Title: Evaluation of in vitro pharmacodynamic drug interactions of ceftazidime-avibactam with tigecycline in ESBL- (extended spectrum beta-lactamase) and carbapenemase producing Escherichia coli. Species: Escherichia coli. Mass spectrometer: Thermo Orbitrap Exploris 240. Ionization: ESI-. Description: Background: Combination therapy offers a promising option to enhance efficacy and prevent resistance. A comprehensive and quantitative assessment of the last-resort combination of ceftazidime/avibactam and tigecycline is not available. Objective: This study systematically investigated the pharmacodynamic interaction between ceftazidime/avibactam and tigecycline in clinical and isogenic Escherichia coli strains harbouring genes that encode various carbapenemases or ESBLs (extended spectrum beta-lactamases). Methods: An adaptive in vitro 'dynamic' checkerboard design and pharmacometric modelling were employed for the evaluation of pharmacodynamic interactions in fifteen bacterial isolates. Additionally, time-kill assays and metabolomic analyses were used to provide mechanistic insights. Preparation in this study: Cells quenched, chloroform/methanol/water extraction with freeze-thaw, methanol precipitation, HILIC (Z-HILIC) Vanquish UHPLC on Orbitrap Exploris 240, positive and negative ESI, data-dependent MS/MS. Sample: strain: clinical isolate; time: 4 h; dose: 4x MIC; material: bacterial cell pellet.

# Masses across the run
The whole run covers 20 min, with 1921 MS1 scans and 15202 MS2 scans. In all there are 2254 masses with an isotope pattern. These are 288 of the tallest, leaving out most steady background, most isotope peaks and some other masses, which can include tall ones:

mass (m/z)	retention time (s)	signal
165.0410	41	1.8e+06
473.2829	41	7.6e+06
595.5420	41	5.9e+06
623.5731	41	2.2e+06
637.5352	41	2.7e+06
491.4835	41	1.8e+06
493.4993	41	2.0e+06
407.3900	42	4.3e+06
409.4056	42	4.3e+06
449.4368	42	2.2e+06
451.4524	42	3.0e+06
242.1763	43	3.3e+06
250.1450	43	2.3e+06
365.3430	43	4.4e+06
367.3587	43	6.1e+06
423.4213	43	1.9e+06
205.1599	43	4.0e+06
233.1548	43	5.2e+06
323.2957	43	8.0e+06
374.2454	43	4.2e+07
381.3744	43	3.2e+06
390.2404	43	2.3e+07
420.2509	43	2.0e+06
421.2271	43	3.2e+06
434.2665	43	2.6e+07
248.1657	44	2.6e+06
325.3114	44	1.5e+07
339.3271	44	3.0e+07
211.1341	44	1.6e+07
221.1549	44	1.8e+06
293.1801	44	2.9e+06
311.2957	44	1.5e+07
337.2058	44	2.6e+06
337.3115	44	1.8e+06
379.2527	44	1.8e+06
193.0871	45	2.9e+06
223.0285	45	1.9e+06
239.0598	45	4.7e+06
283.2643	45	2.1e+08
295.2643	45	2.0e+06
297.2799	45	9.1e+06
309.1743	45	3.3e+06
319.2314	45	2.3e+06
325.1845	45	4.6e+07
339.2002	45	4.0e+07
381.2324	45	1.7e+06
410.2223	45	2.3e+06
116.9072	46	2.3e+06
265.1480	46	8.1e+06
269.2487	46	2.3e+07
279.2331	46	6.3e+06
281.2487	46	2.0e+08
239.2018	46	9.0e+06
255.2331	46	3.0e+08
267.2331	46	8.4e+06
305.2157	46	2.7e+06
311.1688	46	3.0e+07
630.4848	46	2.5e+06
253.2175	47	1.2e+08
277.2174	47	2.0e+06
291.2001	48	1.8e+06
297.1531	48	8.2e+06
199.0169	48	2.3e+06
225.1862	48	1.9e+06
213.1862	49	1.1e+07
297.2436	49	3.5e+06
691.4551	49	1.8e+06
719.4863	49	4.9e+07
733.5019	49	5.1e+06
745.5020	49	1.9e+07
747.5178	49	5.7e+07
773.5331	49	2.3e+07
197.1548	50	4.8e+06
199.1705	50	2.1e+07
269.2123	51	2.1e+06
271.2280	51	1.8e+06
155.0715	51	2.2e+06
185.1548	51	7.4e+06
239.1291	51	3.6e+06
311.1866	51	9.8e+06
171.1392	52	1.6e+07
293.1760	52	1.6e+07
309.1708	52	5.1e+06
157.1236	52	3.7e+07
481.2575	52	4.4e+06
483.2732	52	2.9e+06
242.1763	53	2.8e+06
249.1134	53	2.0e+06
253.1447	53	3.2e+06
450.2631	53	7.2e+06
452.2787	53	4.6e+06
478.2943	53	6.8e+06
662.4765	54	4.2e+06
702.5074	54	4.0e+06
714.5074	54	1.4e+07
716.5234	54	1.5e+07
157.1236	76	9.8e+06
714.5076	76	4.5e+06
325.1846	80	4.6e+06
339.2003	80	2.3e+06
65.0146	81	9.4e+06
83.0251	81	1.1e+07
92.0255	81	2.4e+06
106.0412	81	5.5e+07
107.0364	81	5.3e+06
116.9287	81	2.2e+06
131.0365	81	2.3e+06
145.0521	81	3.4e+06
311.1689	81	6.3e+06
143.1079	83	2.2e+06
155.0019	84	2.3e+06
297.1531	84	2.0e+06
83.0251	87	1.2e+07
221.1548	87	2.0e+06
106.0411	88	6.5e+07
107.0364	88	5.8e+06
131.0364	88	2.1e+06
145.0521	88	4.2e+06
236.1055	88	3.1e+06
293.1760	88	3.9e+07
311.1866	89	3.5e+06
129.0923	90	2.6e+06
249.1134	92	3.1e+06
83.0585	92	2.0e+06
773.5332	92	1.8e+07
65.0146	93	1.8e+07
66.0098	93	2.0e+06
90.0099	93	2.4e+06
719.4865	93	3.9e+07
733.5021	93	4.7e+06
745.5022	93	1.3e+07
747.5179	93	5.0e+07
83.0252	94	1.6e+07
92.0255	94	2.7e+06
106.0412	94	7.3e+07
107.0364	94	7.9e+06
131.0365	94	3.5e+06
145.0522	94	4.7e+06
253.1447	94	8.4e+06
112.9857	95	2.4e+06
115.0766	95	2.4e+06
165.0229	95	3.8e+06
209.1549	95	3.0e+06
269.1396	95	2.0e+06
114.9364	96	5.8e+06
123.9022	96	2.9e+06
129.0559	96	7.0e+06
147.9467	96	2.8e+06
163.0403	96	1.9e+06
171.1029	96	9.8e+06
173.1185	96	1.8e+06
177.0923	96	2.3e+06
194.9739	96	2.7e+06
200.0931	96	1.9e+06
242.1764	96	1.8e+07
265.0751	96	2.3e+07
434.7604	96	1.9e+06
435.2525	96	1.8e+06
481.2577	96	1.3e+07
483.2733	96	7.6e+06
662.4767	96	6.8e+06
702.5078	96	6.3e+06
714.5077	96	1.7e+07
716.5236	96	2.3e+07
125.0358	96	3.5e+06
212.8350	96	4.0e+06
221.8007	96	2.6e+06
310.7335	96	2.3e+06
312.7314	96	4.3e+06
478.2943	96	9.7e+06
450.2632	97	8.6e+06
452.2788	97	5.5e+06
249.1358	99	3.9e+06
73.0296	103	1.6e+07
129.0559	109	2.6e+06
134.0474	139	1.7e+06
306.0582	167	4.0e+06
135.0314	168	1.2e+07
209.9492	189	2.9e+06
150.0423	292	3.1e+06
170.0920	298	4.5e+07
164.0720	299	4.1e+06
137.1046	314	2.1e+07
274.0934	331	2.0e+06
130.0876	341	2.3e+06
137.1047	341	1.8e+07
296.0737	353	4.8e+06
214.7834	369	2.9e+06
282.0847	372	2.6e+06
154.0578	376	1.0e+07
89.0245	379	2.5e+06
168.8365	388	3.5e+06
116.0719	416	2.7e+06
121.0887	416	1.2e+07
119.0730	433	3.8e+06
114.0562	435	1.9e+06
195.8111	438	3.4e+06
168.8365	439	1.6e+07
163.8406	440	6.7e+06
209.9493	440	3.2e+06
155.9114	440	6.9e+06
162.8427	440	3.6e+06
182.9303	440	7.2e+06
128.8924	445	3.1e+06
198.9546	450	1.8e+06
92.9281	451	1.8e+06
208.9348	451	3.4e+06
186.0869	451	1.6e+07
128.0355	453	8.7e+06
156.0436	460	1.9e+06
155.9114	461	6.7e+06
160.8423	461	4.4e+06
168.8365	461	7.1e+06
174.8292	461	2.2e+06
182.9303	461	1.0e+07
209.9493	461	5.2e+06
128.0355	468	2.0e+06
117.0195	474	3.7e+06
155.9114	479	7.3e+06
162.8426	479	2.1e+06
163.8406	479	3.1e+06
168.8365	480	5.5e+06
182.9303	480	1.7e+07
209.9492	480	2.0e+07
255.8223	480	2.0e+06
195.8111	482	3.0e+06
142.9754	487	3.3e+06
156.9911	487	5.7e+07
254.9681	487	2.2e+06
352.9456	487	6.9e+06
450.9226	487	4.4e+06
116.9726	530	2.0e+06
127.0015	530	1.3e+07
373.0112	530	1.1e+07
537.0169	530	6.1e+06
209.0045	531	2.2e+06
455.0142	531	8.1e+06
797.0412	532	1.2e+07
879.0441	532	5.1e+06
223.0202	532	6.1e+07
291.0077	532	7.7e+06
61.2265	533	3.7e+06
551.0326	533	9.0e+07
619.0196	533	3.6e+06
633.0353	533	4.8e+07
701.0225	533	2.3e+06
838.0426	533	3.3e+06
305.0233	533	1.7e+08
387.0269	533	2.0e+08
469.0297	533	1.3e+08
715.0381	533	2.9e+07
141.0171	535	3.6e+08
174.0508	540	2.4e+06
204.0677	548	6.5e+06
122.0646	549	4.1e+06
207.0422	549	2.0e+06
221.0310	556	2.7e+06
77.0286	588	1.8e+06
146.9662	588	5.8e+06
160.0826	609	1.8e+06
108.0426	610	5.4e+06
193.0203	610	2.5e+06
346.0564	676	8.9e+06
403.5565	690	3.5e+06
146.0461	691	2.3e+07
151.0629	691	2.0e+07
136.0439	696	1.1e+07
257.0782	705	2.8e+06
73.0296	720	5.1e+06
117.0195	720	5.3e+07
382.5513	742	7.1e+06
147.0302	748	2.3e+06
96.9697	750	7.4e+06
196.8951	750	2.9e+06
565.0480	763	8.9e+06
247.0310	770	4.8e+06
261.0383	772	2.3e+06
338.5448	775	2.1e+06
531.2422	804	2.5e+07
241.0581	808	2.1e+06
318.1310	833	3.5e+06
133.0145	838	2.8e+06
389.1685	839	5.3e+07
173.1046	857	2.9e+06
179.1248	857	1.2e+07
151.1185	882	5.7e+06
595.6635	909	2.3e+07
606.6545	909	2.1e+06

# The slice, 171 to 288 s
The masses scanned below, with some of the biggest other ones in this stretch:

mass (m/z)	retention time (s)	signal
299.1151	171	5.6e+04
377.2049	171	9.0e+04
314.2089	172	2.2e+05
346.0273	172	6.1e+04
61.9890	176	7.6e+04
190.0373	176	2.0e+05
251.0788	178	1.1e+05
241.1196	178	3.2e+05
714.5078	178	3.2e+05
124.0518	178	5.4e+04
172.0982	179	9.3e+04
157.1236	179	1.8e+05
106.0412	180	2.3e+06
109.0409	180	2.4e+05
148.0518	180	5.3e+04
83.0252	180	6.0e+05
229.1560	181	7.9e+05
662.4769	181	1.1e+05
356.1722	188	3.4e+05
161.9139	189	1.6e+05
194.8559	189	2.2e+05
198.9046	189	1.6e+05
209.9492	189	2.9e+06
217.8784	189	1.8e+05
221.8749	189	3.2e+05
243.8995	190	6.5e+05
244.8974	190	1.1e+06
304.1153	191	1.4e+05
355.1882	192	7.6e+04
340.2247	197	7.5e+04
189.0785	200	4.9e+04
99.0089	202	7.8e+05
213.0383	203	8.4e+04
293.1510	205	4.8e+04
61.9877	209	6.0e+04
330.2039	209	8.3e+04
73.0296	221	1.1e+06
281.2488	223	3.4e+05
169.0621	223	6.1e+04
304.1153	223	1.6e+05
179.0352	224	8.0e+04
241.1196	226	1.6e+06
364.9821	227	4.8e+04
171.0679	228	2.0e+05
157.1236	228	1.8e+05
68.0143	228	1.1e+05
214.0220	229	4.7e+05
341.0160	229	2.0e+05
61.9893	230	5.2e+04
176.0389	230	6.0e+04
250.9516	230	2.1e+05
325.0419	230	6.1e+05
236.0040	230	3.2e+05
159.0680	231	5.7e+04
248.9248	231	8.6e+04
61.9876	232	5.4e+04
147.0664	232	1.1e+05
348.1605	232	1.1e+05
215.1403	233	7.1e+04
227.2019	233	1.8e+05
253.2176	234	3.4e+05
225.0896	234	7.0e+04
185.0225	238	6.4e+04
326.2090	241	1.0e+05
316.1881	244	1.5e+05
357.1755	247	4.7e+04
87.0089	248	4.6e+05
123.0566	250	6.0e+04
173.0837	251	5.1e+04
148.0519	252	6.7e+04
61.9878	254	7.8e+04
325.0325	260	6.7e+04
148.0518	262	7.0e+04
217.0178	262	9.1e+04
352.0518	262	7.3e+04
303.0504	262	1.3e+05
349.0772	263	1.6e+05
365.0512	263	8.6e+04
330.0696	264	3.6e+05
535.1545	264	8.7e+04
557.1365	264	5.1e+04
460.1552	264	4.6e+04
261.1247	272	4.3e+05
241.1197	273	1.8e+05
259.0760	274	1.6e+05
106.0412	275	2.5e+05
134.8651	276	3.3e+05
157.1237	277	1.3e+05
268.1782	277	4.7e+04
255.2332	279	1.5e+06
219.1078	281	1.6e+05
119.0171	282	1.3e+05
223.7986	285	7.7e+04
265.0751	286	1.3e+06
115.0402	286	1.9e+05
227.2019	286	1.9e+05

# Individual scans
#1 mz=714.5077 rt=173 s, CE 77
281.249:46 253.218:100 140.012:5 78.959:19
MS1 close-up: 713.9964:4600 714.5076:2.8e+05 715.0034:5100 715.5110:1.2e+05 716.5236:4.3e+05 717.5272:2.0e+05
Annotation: The fragments point to phosphatidylethanolamine: PE 16:1_18:1, C39H74NO8P, [M-H]-.
Fragment ions: 281.249 C18H33O2-; 253.218 C16H29O2-; 140.012 C2H7NO4P-; 78.959 O3P-

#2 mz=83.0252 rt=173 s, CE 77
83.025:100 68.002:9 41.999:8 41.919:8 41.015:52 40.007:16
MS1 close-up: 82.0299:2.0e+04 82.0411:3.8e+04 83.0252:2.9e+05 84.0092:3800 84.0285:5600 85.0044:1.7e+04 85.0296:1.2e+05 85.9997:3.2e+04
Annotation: Ion C3H3N2O-, likely [M-H]- of C3H4N2O; structure open.
Fragment ions: 83.025 precursor; 68.002 C2N2O-•; 41.999 CNO-
Chance of each structure for C3H4N2O [M-H]-: N-cyanoacetamide, CC(=O)NC#N (43%); not listed (57%)

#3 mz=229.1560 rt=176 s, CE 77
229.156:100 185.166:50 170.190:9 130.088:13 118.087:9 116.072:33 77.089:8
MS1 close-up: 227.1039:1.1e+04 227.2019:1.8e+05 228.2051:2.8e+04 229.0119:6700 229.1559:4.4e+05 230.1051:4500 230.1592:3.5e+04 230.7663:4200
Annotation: Ion C11H21N2O3-, likely [M-H]- of C11H22N2O3; structure open. Likely class: Carboxylic acids and derivatives.
Fragment ions: 229.156 precursor; 185.166 C10H21N2O-; 130.088 C6H12NO2-; 118.087 C5H12NO2-; 116.072 C5H10NO2-
Chance of each structure for C11H22N2O3 [M-H]-: Valylleucine, CC(C)CC(NC(=O)C(N)C(C)C)C(=O)O (24%); ValylIsoleucine, CCC(C)C(NC(=O)C(N)C(C)C)C(=O)O (15%); Leucylvaline, CC(C)CC(N)C(=O)NC(C(=O)O)C(C)C (3%); not listed (58%)

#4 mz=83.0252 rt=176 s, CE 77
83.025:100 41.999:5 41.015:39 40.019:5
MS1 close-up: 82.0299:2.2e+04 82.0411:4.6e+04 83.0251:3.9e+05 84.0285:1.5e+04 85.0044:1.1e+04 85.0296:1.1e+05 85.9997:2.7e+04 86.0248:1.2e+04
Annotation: Ion C3H3N2O-, likely [M-H]- of C3H4N2O; structure open.
Fragment ions: 83.025 precursor; 41.999 CNO-; 40.019 C2H2N-
Chance of each structure for C3H4N2O [M-H]-: N-cyanoacetamide, CC(=O)NC#N (24%); not listed (76%)

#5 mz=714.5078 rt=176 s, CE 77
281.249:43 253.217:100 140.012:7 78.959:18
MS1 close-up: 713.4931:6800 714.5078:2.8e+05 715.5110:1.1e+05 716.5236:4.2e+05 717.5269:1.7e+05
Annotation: Level 3: PE 16:1_18:1 | C39H74NO8P | [M-H]-. Double-bond positions are not determined.
Fragment ions: 281.249 C18H33O2-; 253.217 C16H29O2-; 140.012 C2H7NO4P-; 78.959 O3P-

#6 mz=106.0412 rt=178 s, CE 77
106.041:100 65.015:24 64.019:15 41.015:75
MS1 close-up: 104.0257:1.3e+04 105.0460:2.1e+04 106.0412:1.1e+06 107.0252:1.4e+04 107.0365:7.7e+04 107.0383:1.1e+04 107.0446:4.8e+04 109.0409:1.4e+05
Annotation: Ion C5H4N3-, likely [M-H]- of C5H5N3; structure open.
Fragment ions: 106.041 precursor; 65.015 C3HN2-; 64.019 C4H2N-
Chance of each structure for C5H5N3 [M-H]-: 5-ethynyl-1H-imidazol-2-amine, C#Cc1cnc(N)[nH]1 (11%); CC(CC#N)=NC#N (in silico) (4%); not listed (85%)

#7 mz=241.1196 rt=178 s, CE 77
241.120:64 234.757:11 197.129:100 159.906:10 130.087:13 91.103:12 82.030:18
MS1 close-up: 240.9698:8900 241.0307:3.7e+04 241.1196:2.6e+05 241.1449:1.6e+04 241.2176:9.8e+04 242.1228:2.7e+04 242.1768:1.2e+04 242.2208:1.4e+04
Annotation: Ion C11H17N2O4-, likely [M-H]- of C11H18N2O4; structure open. Likely class: Carboxylic acids and derivatives.
Fragment ions: 241.120 precursor; 197.129 C10H17N2O2-; 130.087 C6H12NO2-; 82.030 C4H4NO-
Chance of each structure for C11H18N2O4 [M-H]-: Pyroglutamylleucine, CC(C)CC(NC(=O)C1CCC(=O)N1)C(=O)O (41%); PyroglutamylIsoleucine, CCC(C)C(NC(=O)C1CCC(=O)N1)C(=O)O (28%); 2-[(5-oxopyrrolidine-2-carbonyl)amino]hexanoic acid, CCCCC(NC(=O)C1CCC(=O)N1)C(=O)O (5%); not listed (26%)

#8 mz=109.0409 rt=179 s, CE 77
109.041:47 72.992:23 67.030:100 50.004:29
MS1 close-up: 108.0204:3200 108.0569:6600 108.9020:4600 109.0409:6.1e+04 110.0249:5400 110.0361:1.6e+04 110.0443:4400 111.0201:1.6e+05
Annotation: Ion C5H5N2O-, likely [M-H]- of C5H6N2O; structure open.
Fragment ions: 109.041 precursor; 67.030 C3H3N2-; 50.004 C3N-
Chance of each structure for C5H6N2O [M-H]-: 1-Acetylimidazole, CC(=O)n1ccnc1 (36%); 1-imidazol-1-ylethenol, C=C(O)n1ccnc1 (4%); N-[(Z)-2-cyanoethenyl]acetamide, CC(=O)NC=CC#N (4%); not listed (56%)

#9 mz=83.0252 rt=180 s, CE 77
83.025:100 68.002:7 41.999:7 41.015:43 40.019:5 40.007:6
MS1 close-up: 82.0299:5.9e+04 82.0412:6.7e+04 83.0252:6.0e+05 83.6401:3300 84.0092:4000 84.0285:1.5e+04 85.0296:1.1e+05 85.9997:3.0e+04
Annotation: Ion C3H3N2O-, likely [M-H]- of C3H4N2O; structure open.
Fragment ions: 83.025 precursor; 68.002 C2N2O-•; 41.999 CNO-; 40.019 C2H2N-
Chance of each structure for C3H4N2O [M-H]-: N-cyanoacetamide, CC(=O)NC#N (43%); not listed (57%)

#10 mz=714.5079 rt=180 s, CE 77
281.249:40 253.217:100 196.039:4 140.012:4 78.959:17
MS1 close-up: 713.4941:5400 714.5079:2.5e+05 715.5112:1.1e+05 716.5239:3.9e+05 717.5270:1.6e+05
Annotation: Lipid: PE 16:1_18:1 (C39H74NO8P, [M-H]-). Chain lengths come from the fragments; sn-positions and double-bond positions are open.
Fragment ions: 281.249 C18H33O2-; 253.217 C16H29O2-; 140.012 C2H7NO4P-; 78.959 O3P-

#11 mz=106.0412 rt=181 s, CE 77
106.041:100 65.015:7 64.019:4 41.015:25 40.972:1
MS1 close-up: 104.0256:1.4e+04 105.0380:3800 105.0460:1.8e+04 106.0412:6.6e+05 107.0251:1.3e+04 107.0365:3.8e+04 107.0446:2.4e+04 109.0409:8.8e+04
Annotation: Ion C5H4N3-, likely [M-H]- of C5H5N3; structure open.
Fragment ions: 106.041 precursor; 65.015 C3HN2-; 64.019 C4H2N-
Chance of each structure for C5H5N3 [M-H]-: 5-ethynyl-1H-imidazol-2-amine, C#Cc1cnc(N)[nH]1 (11%); CC(CC#N)=NC#N (in silico) (4%); not listed (85%)

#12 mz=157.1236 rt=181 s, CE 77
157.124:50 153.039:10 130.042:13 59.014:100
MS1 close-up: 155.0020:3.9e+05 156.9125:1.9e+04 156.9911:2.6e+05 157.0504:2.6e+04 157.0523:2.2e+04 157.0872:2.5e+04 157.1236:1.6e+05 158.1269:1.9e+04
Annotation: Ion C9H17O2-, likely [M-H]- of C9H18O2; structure open.
Fragment ions: 157.124 precursor; 59.014 C2H3O2-
Chance of each structure for C9H18O2 [M-H]-: Heptyl acetate, CCCCCCCOC(C)=O (29%); not listed (71%)

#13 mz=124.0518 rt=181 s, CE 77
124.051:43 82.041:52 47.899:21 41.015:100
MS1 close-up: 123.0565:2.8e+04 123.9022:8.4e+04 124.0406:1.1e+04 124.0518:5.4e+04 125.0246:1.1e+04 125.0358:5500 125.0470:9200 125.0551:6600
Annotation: Ion C5H6N3O-, likely [M-H]- of C5H7N3O; structure open.
Fragment ions: 124.051 precursor; 82.041 C3H4N3-

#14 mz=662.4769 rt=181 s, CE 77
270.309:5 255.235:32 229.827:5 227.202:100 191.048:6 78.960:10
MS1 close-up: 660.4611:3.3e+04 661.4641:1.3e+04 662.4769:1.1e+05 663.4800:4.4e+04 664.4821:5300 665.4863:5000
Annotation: Ion C35H69NO8P-, likely [M-H]- of C35H70NO8P; structure open. Likely class: Glycerophospholipids.
Fragment ions: 227.202 C14H27O2-; 191.048 C7H12O4P-; 78.960 O3P-

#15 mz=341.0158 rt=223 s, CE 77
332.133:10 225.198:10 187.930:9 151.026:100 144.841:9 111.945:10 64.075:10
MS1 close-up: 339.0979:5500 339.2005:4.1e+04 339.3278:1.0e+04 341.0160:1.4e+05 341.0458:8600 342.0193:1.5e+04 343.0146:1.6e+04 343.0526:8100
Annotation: Ranked ion formulas (unconfirmed): C14H13O6S2-, score 0.70. If right, neutral C14H14O6S2, [M-H]-.

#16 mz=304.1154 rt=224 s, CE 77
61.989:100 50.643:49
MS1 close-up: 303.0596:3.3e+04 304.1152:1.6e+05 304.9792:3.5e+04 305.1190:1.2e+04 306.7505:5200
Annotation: Tentative composition C11H18N3O7-. This scan alone may not settle the call.

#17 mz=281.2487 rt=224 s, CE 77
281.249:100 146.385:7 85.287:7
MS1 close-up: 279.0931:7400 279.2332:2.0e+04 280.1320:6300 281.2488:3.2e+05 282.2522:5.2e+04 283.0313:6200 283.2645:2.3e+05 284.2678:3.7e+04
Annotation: The ion is C18H33O2-. This scan alone may not settle the call.

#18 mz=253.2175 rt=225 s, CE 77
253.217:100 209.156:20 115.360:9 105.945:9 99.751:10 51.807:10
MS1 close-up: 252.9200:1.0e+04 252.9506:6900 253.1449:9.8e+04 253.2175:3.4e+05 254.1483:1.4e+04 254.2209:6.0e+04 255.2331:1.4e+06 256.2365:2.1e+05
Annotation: The ion is C16H29O2-. This scan alone may not settle the call.

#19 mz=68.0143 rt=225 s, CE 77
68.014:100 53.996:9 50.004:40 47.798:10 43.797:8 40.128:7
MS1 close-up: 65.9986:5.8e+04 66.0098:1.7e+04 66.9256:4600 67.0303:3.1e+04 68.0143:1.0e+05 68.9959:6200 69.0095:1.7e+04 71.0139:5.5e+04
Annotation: Ion C3H2NO-, likely [M-H]- of C3H3NO; structure open. This scan alone may not settle the call.
Fragment ions: 68.014 precursor; 50.004 C3N-

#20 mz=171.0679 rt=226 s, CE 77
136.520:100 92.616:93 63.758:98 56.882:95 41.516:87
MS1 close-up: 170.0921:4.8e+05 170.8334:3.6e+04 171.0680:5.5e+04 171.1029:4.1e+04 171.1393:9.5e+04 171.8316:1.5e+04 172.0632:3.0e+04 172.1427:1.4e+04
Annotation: The ion is C9H7N4-. This scan alone may not settle the call. Much of the strong signal is not assigned to this ion. The spectrum may be mixed.

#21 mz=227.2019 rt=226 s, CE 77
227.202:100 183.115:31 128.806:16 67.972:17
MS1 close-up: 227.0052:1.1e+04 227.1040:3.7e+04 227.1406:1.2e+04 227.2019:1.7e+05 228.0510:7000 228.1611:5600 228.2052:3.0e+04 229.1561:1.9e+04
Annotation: The ion is C14H27O2-. This scan alone may not settle the call.

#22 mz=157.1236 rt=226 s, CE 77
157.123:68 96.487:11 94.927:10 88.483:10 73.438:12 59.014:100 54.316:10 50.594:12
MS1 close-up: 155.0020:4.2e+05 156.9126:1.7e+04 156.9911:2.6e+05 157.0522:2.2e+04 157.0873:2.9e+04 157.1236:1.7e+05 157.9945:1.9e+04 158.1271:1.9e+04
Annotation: Ion C9H17O2-, likely [M-H]- of C9H18O2; structure open. This scan alone may not settle the call. The spectrum may be mixed.
Fragment ions: 157.123 precursor; 59.014 C2H3O2-
Chance of each structure for C9H18O2 [M-H]-: Heptyl acetate, CCCCCCCOC(C)=O (26%); not listed (74%)

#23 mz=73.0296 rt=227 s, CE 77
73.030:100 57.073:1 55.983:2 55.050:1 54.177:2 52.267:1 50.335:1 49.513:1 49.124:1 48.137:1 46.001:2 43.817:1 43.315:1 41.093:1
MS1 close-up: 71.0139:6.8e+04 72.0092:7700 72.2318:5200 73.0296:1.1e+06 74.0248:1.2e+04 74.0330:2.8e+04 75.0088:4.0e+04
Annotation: The ion is C3H5O2-.

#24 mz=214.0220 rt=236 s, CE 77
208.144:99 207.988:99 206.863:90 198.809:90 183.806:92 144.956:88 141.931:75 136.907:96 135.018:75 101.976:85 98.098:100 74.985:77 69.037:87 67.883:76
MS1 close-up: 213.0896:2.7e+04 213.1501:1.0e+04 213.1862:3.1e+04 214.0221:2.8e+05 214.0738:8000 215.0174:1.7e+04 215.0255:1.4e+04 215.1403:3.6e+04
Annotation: Reads as inorganic or metal-containing ion.

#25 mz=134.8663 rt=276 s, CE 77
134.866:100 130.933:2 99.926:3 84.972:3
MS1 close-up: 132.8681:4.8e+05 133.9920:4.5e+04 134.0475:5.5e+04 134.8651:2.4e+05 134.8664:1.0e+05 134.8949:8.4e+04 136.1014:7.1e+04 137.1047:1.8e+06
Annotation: Reads as inorganic or metal-containing ion. This scan alone may not settle the call.

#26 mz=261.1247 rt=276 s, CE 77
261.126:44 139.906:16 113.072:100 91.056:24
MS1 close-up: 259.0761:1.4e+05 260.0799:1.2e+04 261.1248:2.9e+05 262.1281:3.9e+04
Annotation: Ion C14H17N2O3-, likely [M-H]- of C14H18N2O3; structure open.
Fragment ions: 261.126 precursor; 113.072 C5H9N2O-; 91.056 C7H7-
Chance of each structure for C14H18N2O3 [M-H]-: Prolylyphenylalanine, O=C(O)C(Cc1ccccc1)NC(=O)C1CCCN1 (14%); not listed (86%)

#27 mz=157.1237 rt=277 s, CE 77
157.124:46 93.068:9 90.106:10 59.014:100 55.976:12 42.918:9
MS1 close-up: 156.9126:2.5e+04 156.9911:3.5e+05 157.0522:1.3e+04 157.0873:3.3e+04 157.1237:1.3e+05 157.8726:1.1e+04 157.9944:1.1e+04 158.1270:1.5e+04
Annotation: Ion C9H17O2-, likely [M-H]- of C9H18O2; structure open. The spectrum may be mixed.
Fragment ions: 157.124 precursor; 59.014 C2H3O2-
Chance of each structure for C9H18O2 [M-H]-: Heptyl acetate, CCCCCCCOC(C)=O (34%); not listed (66%)

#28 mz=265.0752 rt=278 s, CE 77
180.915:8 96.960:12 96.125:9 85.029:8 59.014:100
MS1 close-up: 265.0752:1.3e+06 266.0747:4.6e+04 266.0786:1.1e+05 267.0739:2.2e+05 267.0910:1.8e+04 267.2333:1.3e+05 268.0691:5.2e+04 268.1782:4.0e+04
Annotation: Tentative composition C10H17O6S-.
Fragment ions: 96.960 HO4S-; 85.029 C4H5O2-; 59.014 C2H3O2-

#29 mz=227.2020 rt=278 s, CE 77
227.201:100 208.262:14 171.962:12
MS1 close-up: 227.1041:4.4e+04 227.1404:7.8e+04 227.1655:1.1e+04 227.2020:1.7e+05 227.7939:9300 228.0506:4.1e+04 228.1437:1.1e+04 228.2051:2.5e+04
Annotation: Tentative composition C14H27O2-. This scan alone may not settle the call.

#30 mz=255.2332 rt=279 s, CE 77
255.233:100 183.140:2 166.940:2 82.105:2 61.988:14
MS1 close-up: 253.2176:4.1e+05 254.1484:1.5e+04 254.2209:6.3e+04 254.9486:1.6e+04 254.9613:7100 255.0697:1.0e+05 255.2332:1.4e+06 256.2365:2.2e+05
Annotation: The ion is C16H31O2-.

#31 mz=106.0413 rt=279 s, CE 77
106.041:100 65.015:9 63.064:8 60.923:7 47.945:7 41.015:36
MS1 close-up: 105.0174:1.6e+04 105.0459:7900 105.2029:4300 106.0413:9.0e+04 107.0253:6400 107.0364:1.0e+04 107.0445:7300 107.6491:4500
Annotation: Ion C5H4N3-, likely [M-H]- of C5H5N3; structure open.
Fragment ions: 106.041 precursor; 65.015 C3HN2-

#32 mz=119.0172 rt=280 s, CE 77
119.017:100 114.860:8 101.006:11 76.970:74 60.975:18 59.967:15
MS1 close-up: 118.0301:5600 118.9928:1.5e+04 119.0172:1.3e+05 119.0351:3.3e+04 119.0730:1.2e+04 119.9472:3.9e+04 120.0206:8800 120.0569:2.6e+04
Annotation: Tentative composition C4H7O2S-.
Fragment ions: 119.017 precursor; 101.006 C4H5OS-; 76.970 CHO2S-; 60.975 CHOS-

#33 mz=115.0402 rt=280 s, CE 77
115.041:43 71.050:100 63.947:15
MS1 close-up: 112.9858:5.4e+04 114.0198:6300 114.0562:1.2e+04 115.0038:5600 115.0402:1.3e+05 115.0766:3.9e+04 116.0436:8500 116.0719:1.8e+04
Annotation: Ion C5H7O3-, likely [M-H]- of C5H8O3; structure open. This scan alone may not settle the call.
Fragment ions: 115.041 precursor; 71.050 C4H7O-
Chance of each structure for C5H8O3 [M-H]-: 4-hydroxypent-2-enoic acid, CC(O)C=CC(=O)O (12%); alpha-Ketoisovaleric acid, CC(C)C(=O)C(=O)O (7%); 3-hydroxypent-2-enoic acid, CCC(O)=CC(=O)O (7%); not listed (74%)

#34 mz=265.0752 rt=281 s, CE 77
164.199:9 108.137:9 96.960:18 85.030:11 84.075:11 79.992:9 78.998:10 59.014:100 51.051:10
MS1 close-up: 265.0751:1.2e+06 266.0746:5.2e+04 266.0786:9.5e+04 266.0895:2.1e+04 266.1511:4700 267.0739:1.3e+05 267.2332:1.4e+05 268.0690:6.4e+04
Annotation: Ion C10H17O6S-, likely [M-H]- of C10H18O6S; structure open. This scan alone may not settle the call.
Fragment ions: 96.960 HO4S-; 85.030 C4H5O2-; 59.014 C2H3O2-

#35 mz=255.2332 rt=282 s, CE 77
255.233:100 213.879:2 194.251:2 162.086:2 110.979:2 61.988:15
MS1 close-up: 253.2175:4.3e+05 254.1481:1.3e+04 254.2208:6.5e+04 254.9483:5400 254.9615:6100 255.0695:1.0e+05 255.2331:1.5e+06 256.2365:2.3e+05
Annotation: The ion is C16H31O2-.

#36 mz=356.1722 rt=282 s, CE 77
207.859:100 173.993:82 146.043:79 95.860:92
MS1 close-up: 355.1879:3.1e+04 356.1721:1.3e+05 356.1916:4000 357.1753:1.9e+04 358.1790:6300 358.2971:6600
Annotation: Tentative composition C17H26NO7-. This scan alone may not settle the call. Much of the strong signal is not assigned to this ion.

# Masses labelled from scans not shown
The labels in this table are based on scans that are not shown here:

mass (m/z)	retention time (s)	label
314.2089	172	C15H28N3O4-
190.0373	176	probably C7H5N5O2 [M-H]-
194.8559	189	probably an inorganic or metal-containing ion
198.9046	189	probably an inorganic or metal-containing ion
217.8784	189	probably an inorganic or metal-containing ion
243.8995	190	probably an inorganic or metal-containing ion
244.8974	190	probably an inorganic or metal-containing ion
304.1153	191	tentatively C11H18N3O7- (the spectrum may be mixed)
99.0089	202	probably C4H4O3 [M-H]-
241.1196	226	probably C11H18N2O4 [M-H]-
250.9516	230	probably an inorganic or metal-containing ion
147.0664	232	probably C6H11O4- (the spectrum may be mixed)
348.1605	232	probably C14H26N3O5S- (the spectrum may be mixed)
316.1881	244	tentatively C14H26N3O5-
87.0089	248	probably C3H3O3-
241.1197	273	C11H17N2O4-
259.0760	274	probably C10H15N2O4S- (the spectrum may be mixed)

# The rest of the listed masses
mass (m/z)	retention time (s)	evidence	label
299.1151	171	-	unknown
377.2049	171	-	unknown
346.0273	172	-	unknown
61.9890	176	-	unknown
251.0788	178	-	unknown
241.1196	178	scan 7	probably C11H18N2O4 [M-H]-
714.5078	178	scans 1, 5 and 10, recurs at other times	PE 16:1_18:1, C39H74NO8P [M-H]- (perhaps background, or a peak's tail)
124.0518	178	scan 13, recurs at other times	probably C5H7N3O [M-H]- (perhaps background, or a peak's tail)
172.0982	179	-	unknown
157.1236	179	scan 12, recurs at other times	probably C9H18O2 [M-H]- (perhaps background, or a peak's tail)
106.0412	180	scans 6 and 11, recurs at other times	probably C5H5N3 [M-H]- (perhaps background, or a peak's tail)
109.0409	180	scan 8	probably C5H6N2O [M-H]-
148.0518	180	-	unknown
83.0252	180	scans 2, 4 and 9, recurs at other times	probably C3H4N2O [M-H]- (perhaps background, or a peak's tail)
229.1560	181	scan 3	probably C11H22N2O3 [M-H]-
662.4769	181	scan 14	probably C35H70NO8P [M-H]-
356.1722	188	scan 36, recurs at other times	tentatively C17H26NO7- (the spectrum may be mixed) (perhaps background, or a peak's tail)
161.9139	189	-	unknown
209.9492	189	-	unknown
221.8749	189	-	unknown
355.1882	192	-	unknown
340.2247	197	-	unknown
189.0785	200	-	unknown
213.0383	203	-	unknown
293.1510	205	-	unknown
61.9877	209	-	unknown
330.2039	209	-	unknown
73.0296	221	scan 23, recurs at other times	probably C3H5O2- (perhaps background, or a peak's tail)
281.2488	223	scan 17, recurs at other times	probably C18H33O2- (perhaps background, or a peak's tail)
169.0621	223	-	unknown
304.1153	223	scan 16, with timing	probably [M+NO3]- of the molecule that gives 241.1196 (C11H18N2O4)
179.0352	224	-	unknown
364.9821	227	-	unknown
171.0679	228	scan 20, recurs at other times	probably C9H7N4- (the spectrum may be mixed) (perhaps background, or a peak's tail)
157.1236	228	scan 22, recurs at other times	probably C9H18O2 [M-H]- (the spectrum may be mixed) (perhaps background, or a peak's tail)
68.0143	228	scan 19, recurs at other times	probably C3H3NO [M-H]- (perhaps background, or a peak's tail)
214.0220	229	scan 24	probably an inorganic or metal-containing ion
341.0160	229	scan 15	unknown
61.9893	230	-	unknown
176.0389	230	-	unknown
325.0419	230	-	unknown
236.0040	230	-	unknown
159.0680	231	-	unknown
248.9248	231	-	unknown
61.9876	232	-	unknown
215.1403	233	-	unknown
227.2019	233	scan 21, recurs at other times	probably C14H27O2- (perhaps background, or a peak's tail)
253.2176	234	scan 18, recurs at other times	probably C16H29O2- (perhaps background, or a peak's tail)
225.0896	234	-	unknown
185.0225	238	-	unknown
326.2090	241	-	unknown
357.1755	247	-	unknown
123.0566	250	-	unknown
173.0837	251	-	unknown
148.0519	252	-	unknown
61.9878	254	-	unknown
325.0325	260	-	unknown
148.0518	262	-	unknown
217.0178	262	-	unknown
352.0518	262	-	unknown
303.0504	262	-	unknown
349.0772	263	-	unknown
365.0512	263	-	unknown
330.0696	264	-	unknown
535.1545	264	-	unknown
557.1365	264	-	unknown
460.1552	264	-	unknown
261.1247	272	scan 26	probably C14H18N2O3 [M-H]-
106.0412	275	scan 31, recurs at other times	probably C5H5N3 [M-H]- (perhaps background, or a peak's tail)
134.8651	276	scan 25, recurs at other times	probably an inorganic or metal-containing ion (perhaps background, or a peak's tail)
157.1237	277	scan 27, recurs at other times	probably C9H18O2 [M-H]- (the spectrum may be mixed) (perhaps background, or a peak's tail)
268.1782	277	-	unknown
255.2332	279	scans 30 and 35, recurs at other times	probably C16H31O2- (perhaps background, or a peak's tail)
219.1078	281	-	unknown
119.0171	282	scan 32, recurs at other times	tentatively C4H7O2S- (perhaps background, or a peak's tail)
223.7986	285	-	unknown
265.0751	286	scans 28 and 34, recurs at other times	probably C10H18O6S [M-H]- (perhaps background, or a peak's tail)
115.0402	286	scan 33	probably C5H8O3 [M-H]-
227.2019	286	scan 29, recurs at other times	tentatively C14H27O2- (perhaps background, or a peak's tail)

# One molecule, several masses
- At 226 s, 2 masses probably come from one molecule, C11H18N2O4: 241.1196 [M-H]- and 304.1153 [M+NO3]-.